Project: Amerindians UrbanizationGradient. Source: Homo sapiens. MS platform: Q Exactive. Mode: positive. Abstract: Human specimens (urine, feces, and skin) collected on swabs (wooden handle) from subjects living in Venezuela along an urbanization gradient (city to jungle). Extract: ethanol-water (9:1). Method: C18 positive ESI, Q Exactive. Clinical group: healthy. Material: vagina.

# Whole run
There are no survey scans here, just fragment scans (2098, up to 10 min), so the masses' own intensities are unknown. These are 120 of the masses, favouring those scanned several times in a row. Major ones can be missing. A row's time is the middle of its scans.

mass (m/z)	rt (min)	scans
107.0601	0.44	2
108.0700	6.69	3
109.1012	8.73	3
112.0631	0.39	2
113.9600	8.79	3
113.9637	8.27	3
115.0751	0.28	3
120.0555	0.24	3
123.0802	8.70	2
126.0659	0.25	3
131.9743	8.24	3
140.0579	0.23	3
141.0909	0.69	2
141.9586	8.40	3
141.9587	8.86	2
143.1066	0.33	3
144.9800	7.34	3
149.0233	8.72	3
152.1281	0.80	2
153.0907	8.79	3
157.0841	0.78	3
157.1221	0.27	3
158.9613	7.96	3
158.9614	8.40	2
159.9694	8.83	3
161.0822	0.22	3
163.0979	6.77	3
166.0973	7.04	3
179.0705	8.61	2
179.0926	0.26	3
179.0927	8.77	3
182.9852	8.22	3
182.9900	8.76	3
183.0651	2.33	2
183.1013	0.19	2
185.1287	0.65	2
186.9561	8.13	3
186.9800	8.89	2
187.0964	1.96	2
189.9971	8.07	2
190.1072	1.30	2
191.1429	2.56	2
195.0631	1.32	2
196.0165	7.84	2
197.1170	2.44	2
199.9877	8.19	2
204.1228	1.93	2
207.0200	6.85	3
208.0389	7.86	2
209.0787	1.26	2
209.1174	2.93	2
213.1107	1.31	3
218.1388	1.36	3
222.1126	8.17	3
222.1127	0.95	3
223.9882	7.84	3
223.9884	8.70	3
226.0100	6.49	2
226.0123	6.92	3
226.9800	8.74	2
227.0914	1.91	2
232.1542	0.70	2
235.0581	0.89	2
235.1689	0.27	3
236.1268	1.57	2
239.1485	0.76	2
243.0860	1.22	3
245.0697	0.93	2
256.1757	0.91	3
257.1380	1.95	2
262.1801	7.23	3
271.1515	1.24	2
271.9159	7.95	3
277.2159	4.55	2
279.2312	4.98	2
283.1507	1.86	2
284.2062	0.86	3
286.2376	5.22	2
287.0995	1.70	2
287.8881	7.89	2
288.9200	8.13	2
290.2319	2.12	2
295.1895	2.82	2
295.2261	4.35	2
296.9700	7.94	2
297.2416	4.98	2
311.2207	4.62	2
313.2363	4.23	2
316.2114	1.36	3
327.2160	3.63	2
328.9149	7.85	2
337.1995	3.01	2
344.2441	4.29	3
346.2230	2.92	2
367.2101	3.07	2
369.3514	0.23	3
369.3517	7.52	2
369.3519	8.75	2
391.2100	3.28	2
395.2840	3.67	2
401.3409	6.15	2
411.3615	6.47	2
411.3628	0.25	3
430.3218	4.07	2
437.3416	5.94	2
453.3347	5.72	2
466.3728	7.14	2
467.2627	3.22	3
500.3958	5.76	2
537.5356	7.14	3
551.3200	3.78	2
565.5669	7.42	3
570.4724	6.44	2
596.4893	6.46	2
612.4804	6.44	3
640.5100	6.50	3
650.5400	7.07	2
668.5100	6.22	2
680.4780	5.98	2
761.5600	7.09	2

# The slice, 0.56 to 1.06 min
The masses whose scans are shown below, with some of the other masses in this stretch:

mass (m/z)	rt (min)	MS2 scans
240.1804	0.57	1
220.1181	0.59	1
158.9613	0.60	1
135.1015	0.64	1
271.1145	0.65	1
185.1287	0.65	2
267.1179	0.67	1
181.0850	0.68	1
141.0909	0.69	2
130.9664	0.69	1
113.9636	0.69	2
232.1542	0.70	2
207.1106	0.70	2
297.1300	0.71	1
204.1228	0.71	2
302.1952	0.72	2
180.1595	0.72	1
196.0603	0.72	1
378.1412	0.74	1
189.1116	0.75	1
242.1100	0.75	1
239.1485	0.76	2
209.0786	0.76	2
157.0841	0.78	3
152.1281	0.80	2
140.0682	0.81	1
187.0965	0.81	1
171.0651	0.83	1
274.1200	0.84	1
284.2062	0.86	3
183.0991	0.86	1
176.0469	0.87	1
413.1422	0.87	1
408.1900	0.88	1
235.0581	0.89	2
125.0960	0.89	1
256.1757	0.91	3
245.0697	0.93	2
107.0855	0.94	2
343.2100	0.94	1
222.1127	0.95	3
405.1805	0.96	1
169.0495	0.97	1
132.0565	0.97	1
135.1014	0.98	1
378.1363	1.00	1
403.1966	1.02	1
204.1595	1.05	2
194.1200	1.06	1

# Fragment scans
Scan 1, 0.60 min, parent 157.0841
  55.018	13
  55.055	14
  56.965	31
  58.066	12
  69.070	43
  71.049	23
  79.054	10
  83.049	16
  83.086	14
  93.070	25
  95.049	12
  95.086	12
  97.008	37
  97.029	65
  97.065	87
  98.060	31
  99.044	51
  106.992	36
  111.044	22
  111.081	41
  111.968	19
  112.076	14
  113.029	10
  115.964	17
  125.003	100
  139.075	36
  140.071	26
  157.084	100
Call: Tentative composition C6H14NaO3+. A better scan would help confirm this.

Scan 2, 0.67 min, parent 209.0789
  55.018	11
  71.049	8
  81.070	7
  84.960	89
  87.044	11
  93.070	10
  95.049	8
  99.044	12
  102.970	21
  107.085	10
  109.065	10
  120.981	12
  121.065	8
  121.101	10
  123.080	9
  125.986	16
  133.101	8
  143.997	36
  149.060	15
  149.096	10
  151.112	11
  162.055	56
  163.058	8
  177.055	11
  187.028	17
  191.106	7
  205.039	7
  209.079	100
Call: The ion is C9H14NaO4+. Another ion of the same compound would help confirm this. Much of the strong signal is not assigned to this ion.

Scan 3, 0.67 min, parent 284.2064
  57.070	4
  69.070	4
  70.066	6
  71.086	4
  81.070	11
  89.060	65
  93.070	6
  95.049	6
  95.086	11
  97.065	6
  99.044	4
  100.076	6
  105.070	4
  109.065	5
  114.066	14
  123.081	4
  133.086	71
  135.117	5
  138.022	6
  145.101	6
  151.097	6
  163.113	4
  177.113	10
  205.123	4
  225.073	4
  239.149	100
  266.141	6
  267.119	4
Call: Ion C12H30NO6+, likely [M+NH4]+ of C12H26O6; structure open. Class: Organooxygen compounds.
Structure candidates for C12H26O6 [M+NH4]+, most likely first:
3,6,9,12,15-Pentaoxaheptadecan-1-ol, CCOCCOCCOCCOCCOCCO, p=54%
none of these, p=46%
Fragment ions:
239.149 C10H23O6+ loss of C2H7N
151.097 C6H15O4+
145.101 C11H13+
135.117 C10H15+
109.065 C7H9O+
105.070 C8H9+
99.044 C5H7O2+
97.065 C6H9O+
95.086 C7H11+
95.049 C6H7O+
93.070 C7H9+
89.060 C4H9O2+
81.070 C6H9+
71.086 C5H11+
69.070 C5H9+

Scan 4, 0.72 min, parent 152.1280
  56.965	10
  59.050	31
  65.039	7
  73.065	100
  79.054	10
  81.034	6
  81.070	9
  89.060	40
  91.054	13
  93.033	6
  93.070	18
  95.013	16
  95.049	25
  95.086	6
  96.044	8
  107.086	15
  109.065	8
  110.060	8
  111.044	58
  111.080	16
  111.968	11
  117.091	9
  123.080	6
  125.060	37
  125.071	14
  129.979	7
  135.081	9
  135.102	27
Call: Tentatively 2-(2-Ethoxyethoxy)ethanol, CCOCCOCCO (C6H14O3, [M+NH4]+).

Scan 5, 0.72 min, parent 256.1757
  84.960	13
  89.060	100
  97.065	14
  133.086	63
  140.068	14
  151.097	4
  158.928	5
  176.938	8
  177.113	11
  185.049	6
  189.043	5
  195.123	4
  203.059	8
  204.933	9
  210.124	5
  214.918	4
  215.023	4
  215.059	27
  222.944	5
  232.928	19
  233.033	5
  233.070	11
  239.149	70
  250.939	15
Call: Tentatively pentaethylene glycol, OCCOCCOCCOCCOCCO (C10H22O6, [M+NH4]+). Class: Organooxygen compounds.
Structure candidates for C10H22O6 [M+NH4]+, most likely first:
pentaethylene glycol, OCCOCCOCCOCCOCCO, p=53%
none of these, p=47%
Fragment ions:
239.149 C10H23O6+ loss of NH3
177.113 C8H17O4+
151.097 C6H15O4+
97.065 C6H9O+
89.060 C4H9O2+

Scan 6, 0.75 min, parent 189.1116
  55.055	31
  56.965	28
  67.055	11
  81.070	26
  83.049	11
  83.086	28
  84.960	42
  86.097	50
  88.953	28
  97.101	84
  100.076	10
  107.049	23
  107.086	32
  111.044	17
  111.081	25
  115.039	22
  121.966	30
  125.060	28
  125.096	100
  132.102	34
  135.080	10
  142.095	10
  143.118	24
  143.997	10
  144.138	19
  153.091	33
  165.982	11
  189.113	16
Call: Neutral losses: 2 H2O to 153.091. Fragments with one fitting formula: 115.039 C5H7O3+, 97.101 C7H13+, 86.097 C5H12N+, 83.086 C6H11+, 81.070 C6H9+, 67.055 C5H7+, 55.055 C4H7+.

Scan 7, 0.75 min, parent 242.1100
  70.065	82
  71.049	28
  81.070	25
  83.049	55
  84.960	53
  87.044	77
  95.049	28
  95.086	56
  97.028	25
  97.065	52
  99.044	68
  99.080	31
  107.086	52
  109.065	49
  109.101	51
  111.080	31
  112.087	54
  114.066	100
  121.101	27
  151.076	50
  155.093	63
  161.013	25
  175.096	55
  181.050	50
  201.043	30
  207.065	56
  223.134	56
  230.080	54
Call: Fragments with one fitting formula: 87.044 C4H7O2+, 70.065 C4H8N+.

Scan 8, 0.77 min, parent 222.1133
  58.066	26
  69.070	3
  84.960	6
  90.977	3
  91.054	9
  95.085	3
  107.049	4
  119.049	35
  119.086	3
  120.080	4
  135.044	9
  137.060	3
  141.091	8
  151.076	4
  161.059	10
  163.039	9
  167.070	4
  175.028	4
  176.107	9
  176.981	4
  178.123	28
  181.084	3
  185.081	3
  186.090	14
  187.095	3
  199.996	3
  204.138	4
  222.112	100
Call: Ion C12H16NO3+, likely [M+H]+ of C12H15NO3; structure open.
Fragment ions:
222.112 precursor
186.090 C12H12NO+ loss of 2 H2O
178.123 C11H16NO+ loss of CO2
176.107 C11H14NO+ loss of CH2O2
167.070 C9H11O3+ loss of C3H5N
163.039 C9H7O3+ loss of C3H9N
161.059 C10H9O2+ loss of C2H7NO
151.076 C9H11O2+ loss of C3H5NO
141.091 C8H13O2+ loss of C4H3NO
137.060 C8H9O2+ loss of C4H7NO
135.044 C8H7O2+ loss of C4H9NO
120.080 C8H10N+
119.086 C9H11+
119.049 C8H7O+
107.049 C7H7O+
95.085 C7H11+
91.054 C7H7+
69.070 C5H9+
58.066 C3H8N+

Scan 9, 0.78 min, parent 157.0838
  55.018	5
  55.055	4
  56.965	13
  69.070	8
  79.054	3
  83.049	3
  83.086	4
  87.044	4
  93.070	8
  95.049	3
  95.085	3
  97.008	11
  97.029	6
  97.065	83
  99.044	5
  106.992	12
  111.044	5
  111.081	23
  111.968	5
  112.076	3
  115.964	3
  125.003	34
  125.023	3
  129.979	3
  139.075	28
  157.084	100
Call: Elutes with scan 4, and together they fit one molecule, C6H14O3, as [M+NH4]+ there and [M+Na]+ here. That would make the ion C6H14NaO3+.

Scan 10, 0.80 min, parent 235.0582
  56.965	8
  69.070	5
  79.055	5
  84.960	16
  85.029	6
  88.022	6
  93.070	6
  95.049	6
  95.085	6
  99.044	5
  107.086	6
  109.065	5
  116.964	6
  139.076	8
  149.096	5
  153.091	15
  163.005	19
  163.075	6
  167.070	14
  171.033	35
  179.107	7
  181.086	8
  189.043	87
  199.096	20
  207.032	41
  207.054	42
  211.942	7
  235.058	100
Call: Tentative composition C10H12NaO5+. A better scan would help confirm this. Much of the strong signal is not assigned to this ion.

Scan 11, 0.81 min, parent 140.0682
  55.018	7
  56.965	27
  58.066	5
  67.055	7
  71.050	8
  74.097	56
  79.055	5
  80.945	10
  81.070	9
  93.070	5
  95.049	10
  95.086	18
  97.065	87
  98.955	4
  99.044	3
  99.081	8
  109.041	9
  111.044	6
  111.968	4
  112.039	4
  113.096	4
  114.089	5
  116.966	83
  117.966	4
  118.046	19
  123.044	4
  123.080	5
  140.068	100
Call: Tentative composition C5H11NNaO2+. This spectrum alone may not be enough to confirm it. Much of the strong signal is not assigned to this ion.

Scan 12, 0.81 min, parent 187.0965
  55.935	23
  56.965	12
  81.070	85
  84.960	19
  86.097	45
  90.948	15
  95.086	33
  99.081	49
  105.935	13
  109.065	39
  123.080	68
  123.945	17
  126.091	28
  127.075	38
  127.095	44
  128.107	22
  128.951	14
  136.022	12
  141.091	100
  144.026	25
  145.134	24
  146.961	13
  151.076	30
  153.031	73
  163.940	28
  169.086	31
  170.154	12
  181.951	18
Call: Neutral losses: H2O to 169.086, 2 H2O to 151.076, CH2O2 to 141.091, C2H4O2 to 127.075. Fragments with one fitting formula: 95.086 C7H11+, 81.070 C6H9+.

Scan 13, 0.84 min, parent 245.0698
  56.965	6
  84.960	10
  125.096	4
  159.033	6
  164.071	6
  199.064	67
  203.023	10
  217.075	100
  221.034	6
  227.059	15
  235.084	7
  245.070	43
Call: Likely metal adduct ion.

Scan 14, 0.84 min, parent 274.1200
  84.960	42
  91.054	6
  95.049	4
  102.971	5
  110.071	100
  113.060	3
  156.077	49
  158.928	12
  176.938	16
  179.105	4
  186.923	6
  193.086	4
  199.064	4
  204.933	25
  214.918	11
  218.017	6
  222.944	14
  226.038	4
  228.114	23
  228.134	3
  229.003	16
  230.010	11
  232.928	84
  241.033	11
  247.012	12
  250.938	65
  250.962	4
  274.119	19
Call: Tentative composition C14H16N3O3+. A better scan would help confirm this. Much of the strong signal is not assigned to this ion.

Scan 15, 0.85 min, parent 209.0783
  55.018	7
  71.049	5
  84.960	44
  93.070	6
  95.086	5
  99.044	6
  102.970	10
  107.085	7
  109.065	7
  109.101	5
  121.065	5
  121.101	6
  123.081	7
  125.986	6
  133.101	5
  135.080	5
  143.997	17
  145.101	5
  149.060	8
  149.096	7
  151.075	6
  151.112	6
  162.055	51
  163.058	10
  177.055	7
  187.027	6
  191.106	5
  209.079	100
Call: The ion is C9H14NaO4+. Another ion of the same compound would help confirm this. Much of the strong signal is not assigned to this ion.

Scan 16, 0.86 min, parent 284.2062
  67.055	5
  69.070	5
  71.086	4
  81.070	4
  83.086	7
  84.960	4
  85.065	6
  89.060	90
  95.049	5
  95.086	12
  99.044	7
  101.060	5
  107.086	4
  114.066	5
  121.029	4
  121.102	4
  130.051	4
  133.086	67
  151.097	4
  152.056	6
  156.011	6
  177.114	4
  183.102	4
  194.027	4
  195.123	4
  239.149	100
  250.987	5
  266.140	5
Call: Tentatively 3,6,9,12,15-Pentaoxaheptadecan-1-ol, CCOCCOCCOCCOCCOCCO (C12H26O6, [M+NH4]+). Class: Organooxygen compounds.
Structure candidates for C12H26O6 [M+NH4]+, most likely first:
3,6,9,12,15-Pentaoxaheptadecan-1-ol, CCOCCOCCOCCOCCOCCO, p=51%
none of these, p=49%
Fragment ions:
239.149 C10H23O6+ loss of C2H7N
152.056 C4H10NO5+
101.060 C5H9O2+
99.044 C5H7O2+
95.086 C7H11+
95.049 C6H7O+
89.060 C4H9O2+
85.065 C5H9O+
83.086 C6H11+
81.070 C6H9+
69.070 C5H9+
67.055 C5H7+

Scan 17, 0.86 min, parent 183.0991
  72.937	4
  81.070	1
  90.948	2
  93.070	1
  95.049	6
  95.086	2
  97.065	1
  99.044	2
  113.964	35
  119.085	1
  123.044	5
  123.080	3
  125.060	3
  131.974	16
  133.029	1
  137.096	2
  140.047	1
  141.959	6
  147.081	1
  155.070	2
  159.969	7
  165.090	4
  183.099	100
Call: Tentative composition C6H11N6O+. A better scan would help confirm this.

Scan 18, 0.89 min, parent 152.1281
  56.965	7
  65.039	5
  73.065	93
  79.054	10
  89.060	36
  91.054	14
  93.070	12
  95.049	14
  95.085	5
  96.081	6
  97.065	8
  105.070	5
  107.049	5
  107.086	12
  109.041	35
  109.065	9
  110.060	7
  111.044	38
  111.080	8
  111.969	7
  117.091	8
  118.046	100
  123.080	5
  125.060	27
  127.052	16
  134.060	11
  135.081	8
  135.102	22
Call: The ion is C6H18NO3+. Much of the strong signal is not assigned to this ion.

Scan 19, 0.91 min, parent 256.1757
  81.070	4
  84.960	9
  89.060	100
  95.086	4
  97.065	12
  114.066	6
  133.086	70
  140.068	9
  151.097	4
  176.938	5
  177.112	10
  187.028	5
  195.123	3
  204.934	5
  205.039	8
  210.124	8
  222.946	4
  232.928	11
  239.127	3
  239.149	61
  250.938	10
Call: [M+NH4]+ of C10H22O6, probably pentaethylene glycol, OCCOCCOCCOCCOCCO.
Structure candidates for C10H22O6 [M+NH4]+, most likely first:
pentaethylene glycol, OCCOCCOCCOCCOCCO, p=87%
none of these, p=13%
Fragment ions:
239.149 C10H23O6+ loss of NH3
177.112 C8H17O4+ from *CCOCCOCCOCCO
151.097 C6H15O4+ from *OCCOCCOCCO
97.065 C6H9O+
95.086 C7H11+
89.060 C4H9O2+ from *CCOCCO

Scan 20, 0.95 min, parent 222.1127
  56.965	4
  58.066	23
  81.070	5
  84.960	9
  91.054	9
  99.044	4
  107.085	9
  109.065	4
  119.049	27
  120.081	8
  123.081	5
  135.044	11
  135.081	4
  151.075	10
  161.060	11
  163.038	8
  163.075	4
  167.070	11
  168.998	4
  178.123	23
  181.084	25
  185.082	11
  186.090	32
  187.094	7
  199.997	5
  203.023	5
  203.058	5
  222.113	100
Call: Tentative composition C12H16NO3+.
Fragment ions:
222.113 precursor
178.123 C11H16NO+ loss of CO2
167.070 C9H11O3+ loss of C3H5N
163.075 C10H11O2+ loss of C2H5NO
163.038 C9H7O3+ loss of C3H9N
161.060 C10H9O2+ loss of C2H7NO
151.075 C9H11O2+ loss of C3H5NO
135.081 C9H11O+ loss of C3H5NO2
135.044 C8H7O2+ loss of C4H9NO
120.081 C8H10N+
119.049 C8H7O+
109.065 C7H9O+
107.085 C8H11+
99.044 C5H7O2+
91.054 C7H7+
81.070 C6H9+
58.066 C3H8N+

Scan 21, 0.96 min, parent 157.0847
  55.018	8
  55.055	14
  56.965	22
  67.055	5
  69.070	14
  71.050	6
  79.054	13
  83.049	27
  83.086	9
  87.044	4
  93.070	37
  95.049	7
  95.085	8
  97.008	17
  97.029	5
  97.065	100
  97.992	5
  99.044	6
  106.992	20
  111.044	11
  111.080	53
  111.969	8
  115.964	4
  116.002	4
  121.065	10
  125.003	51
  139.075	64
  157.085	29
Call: This mass peaks at the same time as that of scan 4, and together they fit one molecule, C6H14O3, as [M+NH4]+ there and [M+Na]+ here. Without that clue: Ion C8H13O3+, likely [M+H]+ of C8H12O3; structure open.
Structure candidates for C8H12O3 [M+H]+, most likely first:
6-(2-oxopropyl)oxan-2-one, CC(=O)CC1CCCC(=O)O1, p=14%
5-butanoyloxolan-2-one, CCCC(=O)C1CCC(=O)O1, p=8%
3-(3-oxobutyl)oxolan-2-one, CC(=O)CCC1CCOC1=O, p=4%
none of these, p=74%
Fragment ions:
157.085 precursor
139.075 C8H11O2+ loss of H2O
121.065 C8H9O+ loss of 2 H2O
111.080 C7H11O+ loss of CH2O2
111.044 C6H7O2+ loss of C2H6O
99.044 C5H7O2+ loss of C3H6O
97.065 C6H9O+ loss of C2H4O2
97.029 C5H5O2+ loss of C3H8O
95.085 C7H11+ loss of CH2O3
95.049 C6H7O+ loss of C2H6O2
93.070 C7H9+ loss of CH2O2 + H2O
87.044 C4H7O2+ loss of C4H6O
83.086 C6H11+ loss of C2H2O3
83.049 C5H7O+ loss of C3H6O2
79.054 C6H7+ loss of C2H6O3
71.050 C4H7O+ loss of C4H6O2
69.070 C5H9+ loss of C3H4O3
67.055 C5H7+ loss of C3H6O3
55.055 C4H7+
55.018 C3H3O+

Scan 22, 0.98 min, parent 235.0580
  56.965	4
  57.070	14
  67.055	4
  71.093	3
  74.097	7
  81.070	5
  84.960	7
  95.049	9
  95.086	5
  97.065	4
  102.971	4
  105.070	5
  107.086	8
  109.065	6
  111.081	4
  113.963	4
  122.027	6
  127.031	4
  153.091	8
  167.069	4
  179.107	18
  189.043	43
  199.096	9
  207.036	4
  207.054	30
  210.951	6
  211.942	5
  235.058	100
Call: Tentative composition C10H12NaO5+. Another ion of the same compound would help confirm this.

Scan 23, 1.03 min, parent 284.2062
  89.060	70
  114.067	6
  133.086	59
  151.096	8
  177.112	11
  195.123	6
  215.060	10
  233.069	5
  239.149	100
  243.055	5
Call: Tentatively 3,6,9,12,15-Pentaoxaheptadecan-1-ol, CCOCCOCCOCCOCCOCCO (C12H26O6, [M+NH4]+).
Structure candidates for C12H26O6 [M+NH4]+, most likely first:
3,6,9,12,15-Pentaoxaheptadecan-1-ol, CCOCCOCCOCCOCCOCCO, p=53%
none of these, p=47%
Fragment ions:
239.149 C10H23O6+ loss of C2H7N
195.123 C8H19O5+ loss of C4H11NO
151.096 C6H15O4+
89.060 C4H9O2+

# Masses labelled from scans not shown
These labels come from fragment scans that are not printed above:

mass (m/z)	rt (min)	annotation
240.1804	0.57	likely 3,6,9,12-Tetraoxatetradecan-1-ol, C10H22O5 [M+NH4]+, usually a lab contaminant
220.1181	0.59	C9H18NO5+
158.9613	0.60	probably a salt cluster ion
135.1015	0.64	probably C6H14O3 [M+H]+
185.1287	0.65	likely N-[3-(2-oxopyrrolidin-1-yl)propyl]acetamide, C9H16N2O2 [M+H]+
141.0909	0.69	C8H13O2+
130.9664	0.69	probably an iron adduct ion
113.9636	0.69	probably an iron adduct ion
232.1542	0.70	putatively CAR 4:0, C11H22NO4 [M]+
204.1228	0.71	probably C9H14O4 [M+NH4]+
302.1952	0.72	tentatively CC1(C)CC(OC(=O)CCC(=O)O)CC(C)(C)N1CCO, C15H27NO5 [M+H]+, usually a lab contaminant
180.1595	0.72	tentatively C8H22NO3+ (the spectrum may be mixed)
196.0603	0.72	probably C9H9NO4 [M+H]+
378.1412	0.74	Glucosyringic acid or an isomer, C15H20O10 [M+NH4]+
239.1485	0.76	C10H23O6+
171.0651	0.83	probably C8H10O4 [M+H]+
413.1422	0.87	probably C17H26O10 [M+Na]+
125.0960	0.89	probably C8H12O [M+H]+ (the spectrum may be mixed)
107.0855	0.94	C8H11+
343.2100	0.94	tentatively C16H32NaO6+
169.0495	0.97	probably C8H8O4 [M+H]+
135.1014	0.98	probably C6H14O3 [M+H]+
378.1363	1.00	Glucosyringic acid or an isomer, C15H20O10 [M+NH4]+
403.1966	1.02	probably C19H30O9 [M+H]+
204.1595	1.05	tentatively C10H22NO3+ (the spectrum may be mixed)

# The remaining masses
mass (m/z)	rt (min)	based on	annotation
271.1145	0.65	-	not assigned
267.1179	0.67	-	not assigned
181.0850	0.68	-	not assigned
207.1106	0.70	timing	probably [M+Na]+ of the molecule that gives 185.1287 (likely N-[3-(2-oxopyrrolidin-1-yl)propyl]acetamide)
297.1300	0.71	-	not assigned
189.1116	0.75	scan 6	not assigned
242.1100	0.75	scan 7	not assigned
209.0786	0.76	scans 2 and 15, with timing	probably [M+Na]+ of the molecule that gives 204.1228 (C9H14O4)
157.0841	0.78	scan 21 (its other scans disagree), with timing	probably C8H12O3 [M+H]+, though it may just be [M+Na]+ of the molecule that gives 152.1281 (tentatively 2-(2-Ethoxyethoxy)ethanol), usually a lab contaminant
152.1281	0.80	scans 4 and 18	tentatively 2-(2-Ethoxyethoxy)ethanol, C6H14O3 [M+NH4]+, usually a lab contaminant
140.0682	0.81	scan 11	tentatively C5H11NNaO2+ (the spectrum may be mixed)
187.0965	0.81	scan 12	not assigned
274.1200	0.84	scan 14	tentatively C14H16N3O3+ (the spectrum may be mixed)
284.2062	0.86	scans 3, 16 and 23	tentatively 3,6,9,12,15-Pentaoxaheptadecan-1-ol, C12H26O6 [M+NH4]+, usually a lab contaminant
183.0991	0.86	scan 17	tentatively C6H11N6O+
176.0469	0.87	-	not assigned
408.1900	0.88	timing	probably [M+NH4]+ of the molecule that gives 413.1422 (C17H26O10)
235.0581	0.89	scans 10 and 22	tentatively C10H12NaO5+ (the spectrum may be mixed)
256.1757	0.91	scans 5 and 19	likely pentaethylene glycol, C10H22O6 [M+NH4]+, usually a lab contaminant
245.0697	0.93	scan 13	probably a metal adduct ion
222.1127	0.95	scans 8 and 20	probably C12H15NO3 [M+H]+
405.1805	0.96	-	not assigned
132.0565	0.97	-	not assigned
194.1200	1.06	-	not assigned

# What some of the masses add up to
- At 0.65 min, 2 masses probably come from one molecule, likely N-[3-(2-oxopyrrolidin-1-yl)propyl]acetamide (C9H16N2O2): 185.1287 [M+H]+ and 207.1106 [M+Na]+.
- At 0.71 min, 2 masses probably come from one molecule, C9H14O4: 204.1228 [M+NH4]+ and 209.0786 [M+Na]+.
- At 0.87 min, 2 masses probably come from one molecule, C17H26O10: 413.1422 [M+Na]+ and 408.1900 [M+NH4]+.